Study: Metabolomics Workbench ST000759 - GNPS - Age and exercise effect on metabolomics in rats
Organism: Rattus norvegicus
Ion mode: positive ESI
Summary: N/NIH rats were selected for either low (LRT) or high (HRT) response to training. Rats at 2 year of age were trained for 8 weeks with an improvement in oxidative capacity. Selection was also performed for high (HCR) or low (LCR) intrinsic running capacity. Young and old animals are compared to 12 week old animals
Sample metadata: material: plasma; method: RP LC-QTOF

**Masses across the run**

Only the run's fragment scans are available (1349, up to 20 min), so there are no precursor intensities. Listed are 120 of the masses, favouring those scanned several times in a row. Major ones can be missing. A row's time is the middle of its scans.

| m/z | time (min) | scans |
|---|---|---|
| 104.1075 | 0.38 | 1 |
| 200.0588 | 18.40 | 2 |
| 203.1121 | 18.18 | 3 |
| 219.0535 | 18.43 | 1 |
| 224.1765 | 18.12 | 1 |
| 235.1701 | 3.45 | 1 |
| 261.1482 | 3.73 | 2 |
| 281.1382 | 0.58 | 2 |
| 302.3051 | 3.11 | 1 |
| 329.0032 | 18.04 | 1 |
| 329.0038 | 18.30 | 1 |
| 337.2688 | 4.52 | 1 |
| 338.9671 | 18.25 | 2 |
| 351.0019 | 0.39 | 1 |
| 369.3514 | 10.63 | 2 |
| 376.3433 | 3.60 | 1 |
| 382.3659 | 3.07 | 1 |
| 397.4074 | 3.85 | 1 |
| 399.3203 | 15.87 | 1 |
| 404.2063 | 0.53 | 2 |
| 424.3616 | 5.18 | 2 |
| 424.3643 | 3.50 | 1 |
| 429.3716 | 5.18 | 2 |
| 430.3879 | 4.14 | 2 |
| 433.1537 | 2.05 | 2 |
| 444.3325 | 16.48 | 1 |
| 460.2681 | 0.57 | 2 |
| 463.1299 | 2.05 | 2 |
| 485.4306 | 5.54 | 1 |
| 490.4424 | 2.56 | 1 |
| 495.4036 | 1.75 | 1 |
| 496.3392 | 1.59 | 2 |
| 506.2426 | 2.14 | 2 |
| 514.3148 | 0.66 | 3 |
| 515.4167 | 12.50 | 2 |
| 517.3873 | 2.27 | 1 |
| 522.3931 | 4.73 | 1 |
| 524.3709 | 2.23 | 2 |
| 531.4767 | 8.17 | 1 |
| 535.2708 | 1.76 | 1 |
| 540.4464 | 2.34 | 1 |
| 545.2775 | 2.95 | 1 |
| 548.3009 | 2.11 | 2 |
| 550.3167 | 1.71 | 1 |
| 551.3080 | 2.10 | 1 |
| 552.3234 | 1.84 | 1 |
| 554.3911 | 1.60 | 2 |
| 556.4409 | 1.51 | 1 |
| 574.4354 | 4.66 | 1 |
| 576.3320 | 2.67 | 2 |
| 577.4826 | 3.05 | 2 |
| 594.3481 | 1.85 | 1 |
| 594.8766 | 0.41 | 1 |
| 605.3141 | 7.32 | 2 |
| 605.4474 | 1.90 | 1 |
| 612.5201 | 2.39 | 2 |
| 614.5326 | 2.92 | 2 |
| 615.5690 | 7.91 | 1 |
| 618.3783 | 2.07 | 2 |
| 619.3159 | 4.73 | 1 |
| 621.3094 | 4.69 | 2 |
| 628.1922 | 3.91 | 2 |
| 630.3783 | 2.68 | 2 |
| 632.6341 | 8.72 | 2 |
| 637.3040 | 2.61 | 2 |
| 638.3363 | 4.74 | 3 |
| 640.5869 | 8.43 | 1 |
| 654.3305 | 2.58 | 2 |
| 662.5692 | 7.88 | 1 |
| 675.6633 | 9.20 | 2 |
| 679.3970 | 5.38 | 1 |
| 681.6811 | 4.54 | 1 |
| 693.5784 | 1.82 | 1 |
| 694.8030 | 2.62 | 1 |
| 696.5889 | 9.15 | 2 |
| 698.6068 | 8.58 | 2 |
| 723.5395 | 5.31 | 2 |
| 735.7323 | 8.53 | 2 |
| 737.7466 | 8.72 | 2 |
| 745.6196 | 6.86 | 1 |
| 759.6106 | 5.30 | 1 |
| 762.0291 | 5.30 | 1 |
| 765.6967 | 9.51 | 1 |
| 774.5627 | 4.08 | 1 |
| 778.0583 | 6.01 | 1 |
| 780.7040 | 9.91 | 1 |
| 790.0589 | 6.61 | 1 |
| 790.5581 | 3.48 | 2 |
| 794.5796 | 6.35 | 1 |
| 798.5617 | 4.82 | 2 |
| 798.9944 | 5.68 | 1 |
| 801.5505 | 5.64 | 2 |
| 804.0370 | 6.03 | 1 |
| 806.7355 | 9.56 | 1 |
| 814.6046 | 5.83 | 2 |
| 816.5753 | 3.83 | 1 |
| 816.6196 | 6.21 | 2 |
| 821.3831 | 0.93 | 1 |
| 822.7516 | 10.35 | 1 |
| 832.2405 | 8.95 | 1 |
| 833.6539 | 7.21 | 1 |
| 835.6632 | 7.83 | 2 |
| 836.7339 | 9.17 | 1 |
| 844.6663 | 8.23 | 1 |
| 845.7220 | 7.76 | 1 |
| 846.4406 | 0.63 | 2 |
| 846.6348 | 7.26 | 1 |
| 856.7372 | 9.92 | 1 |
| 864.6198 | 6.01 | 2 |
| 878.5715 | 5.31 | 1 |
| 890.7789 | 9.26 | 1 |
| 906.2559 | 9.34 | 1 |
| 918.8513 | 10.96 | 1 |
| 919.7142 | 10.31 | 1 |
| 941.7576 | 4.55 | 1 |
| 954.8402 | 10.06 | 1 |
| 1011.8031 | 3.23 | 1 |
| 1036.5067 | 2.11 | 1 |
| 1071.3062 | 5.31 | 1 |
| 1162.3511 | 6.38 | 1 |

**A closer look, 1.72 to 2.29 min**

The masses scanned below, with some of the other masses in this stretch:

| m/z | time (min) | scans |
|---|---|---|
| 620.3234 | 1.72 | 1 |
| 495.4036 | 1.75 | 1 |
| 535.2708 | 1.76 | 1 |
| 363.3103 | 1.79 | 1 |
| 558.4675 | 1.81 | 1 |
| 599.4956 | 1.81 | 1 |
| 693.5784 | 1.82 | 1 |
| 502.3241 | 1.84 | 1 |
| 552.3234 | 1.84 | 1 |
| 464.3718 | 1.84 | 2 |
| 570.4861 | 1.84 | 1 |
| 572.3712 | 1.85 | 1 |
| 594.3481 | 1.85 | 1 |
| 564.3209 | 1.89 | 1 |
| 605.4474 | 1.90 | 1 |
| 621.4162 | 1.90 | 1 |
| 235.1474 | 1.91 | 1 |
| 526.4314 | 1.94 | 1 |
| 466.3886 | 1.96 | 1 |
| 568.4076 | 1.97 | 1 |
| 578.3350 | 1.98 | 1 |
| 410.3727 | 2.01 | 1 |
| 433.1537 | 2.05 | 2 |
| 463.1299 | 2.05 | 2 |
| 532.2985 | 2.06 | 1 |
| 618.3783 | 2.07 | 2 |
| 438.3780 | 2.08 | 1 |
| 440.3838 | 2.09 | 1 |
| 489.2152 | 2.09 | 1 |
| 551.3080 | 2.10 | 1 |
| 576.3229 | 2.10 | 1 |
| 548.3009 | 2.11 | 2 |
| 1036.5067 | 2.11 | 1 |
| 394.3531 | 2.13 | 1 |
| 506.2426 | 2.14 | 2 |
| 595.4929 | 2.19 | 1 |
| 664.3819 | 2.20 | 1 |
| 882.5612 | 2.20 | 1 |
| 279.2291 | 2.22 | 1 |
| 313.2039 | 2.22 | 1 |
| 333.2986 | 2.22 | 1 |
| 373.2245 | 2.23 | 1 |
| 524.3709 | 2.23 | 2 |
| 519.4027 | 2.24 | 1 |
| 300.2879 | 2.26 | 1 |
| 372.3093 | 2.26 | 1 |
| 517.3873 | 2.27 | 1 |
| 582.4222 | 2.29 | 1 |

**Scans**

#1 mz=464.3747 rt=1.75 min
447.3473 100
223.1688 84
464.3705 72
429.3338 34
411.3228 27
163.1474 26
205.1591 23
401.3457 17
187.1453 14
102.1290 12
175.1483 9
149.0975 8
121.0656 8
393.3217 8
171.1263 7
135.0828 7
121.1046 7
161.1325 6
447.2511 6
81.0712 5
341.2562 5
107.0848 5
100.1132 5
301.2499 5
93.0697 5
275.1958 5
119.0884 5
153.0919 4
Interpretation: Small ions: 161.1325 C12H17+, 149.0975 C10H13O+, 121.0656 C8H9O+, 102.1290 C6H16N+.

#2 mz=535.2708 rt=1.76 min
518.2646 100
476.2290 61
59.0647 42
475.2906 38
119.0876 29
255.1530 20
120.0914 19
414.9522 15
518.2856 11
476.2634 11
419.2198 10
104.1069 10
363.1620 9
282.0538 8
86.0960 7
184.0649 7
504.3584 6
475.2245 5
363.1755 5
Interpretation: Small ions: 104.1069 C5H14NO+, 86.0960 C5H12N+.

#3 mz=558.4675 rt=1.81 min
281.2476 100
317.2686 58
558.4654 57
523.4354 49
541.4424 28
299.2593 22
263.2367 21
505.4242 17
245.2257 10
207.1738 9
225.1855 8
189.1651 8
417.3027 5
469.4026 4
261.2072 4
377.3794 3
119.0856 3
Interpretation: Neutral losses: NH3 to 541.4424, H2O + NH3 to 523.4354. Candidate ion formulas, none certain: C32H64NO6+ 0.54. Top candidate: [M+NH4]+ of C32H60O6. If C32H64NO6+: peaks explained: 523.4354 C32H59O5+, 505.4242 C32H57O4+, 469.4026 C32H53O2+, 317.2686 C18H37O4+, 299.2593 C18H35O3+, 281.2476 C18H33O2+, 263.2367 C18H31O+, 245.2257 C18H29+, 225.1855 C14H25O2+, 207.1738 C14H23O+, 189.1651 C14H21+.

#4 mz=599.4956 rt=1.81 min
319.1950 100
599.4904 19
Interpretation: Ion formula probably C34H67N2O6+. Another ion of the same compound would help confirm this.

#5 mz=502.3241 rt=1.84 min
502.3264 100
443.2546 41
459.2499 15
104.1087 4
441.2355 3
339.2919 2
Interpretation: Likely the lipid LPC O-16:1 (C24H50NO6P, [M+Na]+). Confidence 0.83.
Peak formulas, by exact mass:
339.2919 C21H39O3+
443.2546 C21H41NaO6P+ (loss of C3H9N)
502.3264 precursor

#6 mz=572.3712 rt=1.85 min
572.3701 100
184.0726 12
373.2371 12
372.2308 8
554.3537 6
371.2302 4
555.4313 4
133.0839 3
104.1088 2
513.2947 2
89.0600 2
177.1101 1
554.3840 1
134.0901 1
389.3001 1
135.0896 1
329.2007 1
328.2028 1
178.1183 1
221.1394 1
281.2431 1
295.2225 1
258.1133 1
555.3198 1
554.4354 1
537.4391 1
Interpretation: Ion C30H55NO7P+, likely [M+H]+ of C30H54NO7P; structure open. Confidence 0.80. Class: Glycerophospholipids.
Peak formulas, by exact mass:
258.1133 C15H16NO3+
328.2028 C17H31NO3P+
372.2308 C19H35NO4P+
373.2371 C16H38O7P+
572.3701 precursor

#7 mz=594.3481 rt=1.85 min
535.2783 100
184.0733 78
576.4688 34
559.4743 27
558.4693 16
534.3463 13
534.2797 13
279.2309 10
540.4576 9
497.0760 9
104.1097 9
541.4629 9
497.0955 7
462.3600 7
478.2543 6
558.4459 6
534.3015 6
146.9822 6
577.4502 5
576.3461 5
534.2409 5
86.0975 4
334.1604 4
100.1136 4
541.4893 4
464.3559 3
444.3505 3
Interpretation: Likely the lipid LPC 22:4 (C30H54NO7P, [M+Na]+). Confidence 0.76.
Peak formulas, by exact mass:
86.0975 C5H12N+
146.9822 C2H5NaO4P+
462.3600 C28H48NO4+
535.2783 C27H45NaO7P+ (loss of C3H9N)
576.3461 C30H52NNaO6P+ (loss of H2O)

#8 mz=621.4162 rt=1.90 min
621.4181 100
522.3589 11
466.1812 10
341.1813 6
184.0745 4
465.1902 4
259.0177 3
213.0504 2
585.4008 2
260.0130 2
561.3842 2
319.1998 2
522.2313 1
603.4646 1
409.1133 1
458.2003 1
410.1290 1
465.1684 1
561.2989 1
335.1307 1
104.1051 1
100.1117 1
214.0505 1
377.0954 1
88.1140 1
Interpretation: Neutral losses: 2 H2O to 585.4008. Small ions: 100.1117 C6H14N+.

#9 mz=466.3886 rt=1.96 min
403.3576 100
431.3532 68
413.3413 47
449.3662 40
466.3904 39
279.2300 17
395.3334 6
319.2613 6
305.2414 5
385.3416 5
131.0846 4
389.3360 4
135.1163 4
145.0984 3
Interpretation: A weak lead: FA 28:4;O2, C28H48O4, [M+NH4]+. Confidence 0.58.
Peak formulas, by exact mass:
395.3334 C28H43O+
403.3576 C27H47O2+ (loss of CH5NO2)
413.3413 C28H45O2+ (loss of 2 H2O + NH3)
431.3532 C28H47O3+ (loss of H2O + NH3)
449.3662 C28H49O4+ (loss of NH3)
466.3904 precursor

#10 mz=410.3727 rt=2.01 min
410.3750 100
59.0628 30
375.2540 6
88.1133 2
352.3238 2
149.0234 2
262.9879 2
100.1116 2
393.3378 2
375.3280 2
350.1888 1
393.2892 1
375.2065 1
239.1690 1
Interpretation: Small ions: 100.1116 C6H14N+, 88.1133 C5H14N+.

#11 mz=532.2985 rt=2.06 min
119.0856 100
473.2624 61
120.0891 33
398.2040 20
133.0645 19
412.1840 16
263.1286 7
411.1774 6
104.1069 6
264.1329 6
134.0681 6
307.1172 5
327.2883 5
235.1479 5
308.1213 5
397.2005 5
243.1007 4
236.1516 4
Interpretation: Small ions: 119.0856 C9H11+, 104.1069 C5H14NO+.

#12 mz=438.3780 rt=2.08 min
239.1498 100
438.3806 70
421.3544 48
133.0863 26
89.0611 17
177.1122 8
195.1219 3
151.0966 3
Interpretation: Ion C23H52NO6+, likely [M+NH4]+ of C23H48O6; structure open. Confidence 0.98. Class: Organooxygen compounds.
Peak formulas, by exact mass:
239.1498 C10H23O6+
421.3544 C23H49O6+ (loss of NH3)
438.3806 precursor
Possible structures for C23H48O6 [M+NH4]+ (probability):
2-[2-[2-[2-(2-tridecoxyethoxy)ethoxy]ethoxy]ethoxy]ethanol, CCCCCCCCCCCCCOCCOCCOCCOCCOCCO: 0.20
CCCCCCCCCCCC(C)OCCOCCOCCOCCOCCO (in silico): 0.08
CC(C)CC(C)CCCC(C)CCOCCOCCOCCOCCOCCO: 0.03
none of these: 0.69

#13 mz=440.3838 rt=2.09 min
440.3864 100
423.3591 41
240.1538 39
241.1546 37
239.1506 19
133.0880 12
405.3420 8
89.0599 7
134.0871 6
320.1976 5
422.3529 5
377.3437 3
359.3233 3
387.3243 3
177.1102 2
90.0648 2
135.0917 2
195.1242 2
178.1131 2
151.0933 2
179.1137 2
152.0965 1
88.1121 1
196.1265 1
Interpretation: Neutral losses: NH3 to 423.3591. Small ions: 89.0599 C4H9O2+.

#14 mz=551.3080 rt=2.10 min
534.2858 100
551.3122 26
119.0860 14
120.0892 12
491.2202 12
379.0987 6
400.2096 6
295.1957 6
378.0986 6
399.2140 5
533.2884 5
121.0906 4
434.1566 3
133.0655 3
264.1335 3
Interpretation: Neutral losses: NH3 to 534.2858. Small ions: 119.0860 C9H11+.

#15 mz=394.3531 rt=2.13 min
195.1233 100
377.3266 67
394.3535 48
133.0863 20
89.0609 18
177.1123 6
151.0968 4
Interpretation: Ion C21H48NO5+, likely [M+NH4]+ of C21H44O5; structure open. Confidence 0.95. Class: Organooxygen compounds.
Peak formulas, by exact mass:
195.1233 C8H19O5+
377.3266 C21H45O5+ (loss of NH3)
394.3535 precursor
Possible structures for C21H44O5 [M+NH4]+ (probability):
2-[2-[2-(2-tridecoxyethoxy)ethoxy]ethoxy]ethanol, CCCCCCCCCCCCCOCCOCCOCCOCCO: 0.26
2-[2-[2-[2-(11-methyldodecoxy)ethoxy]ethoxy]ethoxy]ethanol, CC(C)CCCCCCCCCCOCCOCCOCCOCCO: 0.03
none of these: 0.71

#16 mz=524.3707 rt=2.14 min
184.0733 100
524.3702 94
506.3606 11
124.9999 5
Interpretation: The ion is C26H55NO7P+. Confidence 1.00. Class: Glycerophospholipids.
Peak formulas, by exact mass:
124.9999 C2H6O4P+
184.0733 C5H15NO4P+
506.3606 C26H53NO6P+ (loss of H2O)
524.3702 precursor

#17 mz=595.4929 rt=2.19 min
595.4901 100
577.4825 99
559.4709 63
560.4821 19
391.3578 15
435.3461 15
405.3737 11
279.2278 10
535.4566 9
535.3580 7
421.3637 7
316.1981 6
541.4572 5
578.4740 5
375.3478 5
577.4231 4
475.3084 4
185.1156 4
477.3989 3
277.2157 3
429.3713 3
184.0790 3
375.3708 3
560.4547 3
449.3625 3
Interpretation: Ion C36H67O6+, likely [M+H]+ of C36H66O6; structure open. Confidence 0.85.
Peak formulas, by exact mass:
375.3478 C22H47O4+
391.3578 C26H47O2+
405.3737 C27H49O2+
435.3461 C27H47O4+
559.4709 C36H63O4+ (loss of 2 H2O)
560.4821 C36H64O4+•
577.4825 C36H65O5+ (loss of H2O)
595.4901 precursor

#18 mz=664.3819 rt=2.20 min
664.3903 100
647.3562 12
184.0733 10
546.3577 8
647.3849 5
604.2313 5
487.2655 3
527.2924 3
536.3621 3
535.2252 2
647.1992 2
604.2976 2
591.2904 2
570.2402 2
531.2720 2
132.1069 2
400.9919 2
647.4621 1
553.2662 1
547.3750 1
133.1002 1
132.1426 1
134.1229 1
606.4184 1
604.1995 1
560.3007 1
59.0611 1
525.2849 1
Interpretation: Small ions: 59.0611 C2H7N2+. Candidate ion formulas, none certain: C32H59NO11P+ 0.18.

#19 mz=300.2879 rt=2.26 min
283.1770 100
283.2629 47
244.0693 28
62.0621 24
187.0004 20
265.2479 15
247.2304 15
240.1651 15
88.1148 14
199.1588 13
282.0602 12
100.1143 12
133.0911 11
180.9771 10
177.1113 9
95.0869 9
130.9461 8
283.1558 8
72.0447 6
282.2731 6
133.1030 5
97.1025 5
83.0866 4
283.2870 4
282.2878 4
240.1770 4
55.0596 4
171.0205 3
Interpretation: Ion formula probably C18H38NO2+.

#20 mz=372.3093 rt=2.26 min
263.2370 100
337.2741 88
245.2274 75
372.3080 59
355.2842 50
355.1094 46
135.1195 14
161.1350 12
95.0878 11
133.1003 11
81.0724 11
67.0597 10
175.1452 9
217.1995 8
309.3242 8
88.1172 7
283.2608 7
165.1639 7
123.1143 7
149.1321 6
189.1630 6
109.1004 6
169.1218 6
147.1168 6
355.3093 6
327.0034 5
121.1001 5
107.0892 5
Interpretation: Neutral losses: NH3 to 355.2842, H2O + NH3 to 337.2741. Candidate ion formulas, none certain: C21H42NO4+ 0.85. If C21H42NO4+: peaks explained: 355.2842 C21H39O4+, 337.2741 C21H37O3+, 263.2370 C18H31O+, 245.2274 C18H29+, 169.1218 C10H17O2+, 165.1639 C12H21+, 149.1321 C11H17+, 147.1168 C11H15+. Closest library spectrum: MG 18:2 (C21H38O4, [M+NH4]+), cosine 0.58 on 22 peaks; too weak to name it.

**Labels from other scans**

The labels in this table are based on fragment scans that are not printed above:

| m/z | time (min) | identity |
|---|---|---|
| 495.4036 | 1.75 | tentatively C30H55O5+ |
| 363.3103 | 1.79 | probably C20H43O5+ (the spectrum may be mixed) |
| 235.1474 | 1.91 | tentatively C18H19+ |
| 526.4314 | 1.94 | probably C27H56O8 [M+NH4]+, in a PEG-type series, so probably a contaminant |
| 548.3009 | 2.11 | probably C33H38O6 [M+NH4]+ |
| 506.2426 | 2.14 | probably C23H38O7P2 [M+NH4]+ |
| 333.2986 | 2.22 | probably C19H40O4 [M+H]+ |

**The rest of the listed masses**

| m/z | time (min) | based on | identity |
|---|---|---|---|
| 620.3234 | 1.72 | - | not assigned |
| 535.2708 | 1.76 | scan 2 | not assigned |
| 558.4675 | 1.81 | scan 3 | not assigned |
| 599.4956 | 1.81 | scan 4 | tentatively C34H67N2O6+ |
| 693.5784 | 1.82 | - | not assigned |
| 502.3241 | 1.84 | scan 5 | likely LPC O-16:1, C24H50NO6P [M+Na]+ |
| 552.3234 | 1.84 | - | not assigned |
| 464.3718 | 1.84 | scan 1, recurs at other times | not assigned (perhaps background, or a peak's tail) |
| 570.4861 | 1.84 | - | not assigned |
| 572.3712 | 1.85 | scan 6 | probably C30H54NO7P [M+H]+ |
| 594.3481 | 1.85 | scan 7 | likely LPC 22:4, C30H54NO7P [M+Na]+ |
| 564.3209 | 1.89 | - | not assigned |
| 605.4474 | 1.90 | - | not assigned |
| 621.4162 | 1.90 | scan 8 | not assigned |
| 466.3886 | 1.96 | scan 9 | tentatively FA 28:4;O2, C28H48O4 [M+NH4]+ |
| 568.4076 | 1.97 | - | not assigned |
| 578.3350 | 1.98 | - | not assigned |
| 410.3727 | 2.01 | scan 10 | not assigned |
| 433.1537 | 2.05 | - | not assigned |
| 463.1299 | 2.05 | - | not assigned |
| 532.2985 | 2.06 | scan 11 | not assigned |
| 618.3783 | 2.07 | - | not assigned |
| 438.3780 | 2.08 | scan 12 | probably C23H48O6 [M+NH4]+, in a PEG-type series, so probably a contaminant |
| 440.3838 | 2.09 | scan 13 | not assigned |
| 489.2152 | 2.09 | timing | probably [M+H]+ of the molecule that gives 506.2426 (C23H38O7P2) |
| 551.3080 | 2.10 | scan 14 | not assigned |
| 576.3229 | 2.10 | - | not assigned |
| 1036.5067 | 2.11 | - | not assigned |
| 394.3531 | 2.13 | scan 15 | probably C21H44O5 [M+NH4]+, in a PEG-type series, so probably a contaminant |
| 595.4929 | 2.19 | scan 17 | probably C36H66O6 [M+H]+ |
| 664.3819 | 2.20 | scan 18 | not assigned |
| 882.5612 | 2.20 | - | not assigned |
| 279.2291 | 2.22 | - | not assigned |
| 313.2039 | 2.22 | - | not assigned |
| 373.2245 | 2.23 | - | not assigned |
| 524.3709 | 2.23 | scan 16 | C26H55NO7P+ |
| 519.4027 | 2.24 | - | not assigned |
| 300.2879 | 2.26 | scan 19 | tentatively C18H38NO2+ |
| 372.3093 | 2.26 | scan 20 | not assigned |
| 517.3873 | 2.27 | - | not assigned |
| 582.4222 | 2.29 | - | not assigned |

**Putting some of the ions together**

- At 2.14 min, 2 masses probably come from one molecule, C23H38O7P2: 506.2426 [M+NH4]+ and 489.2152 [M+H]+.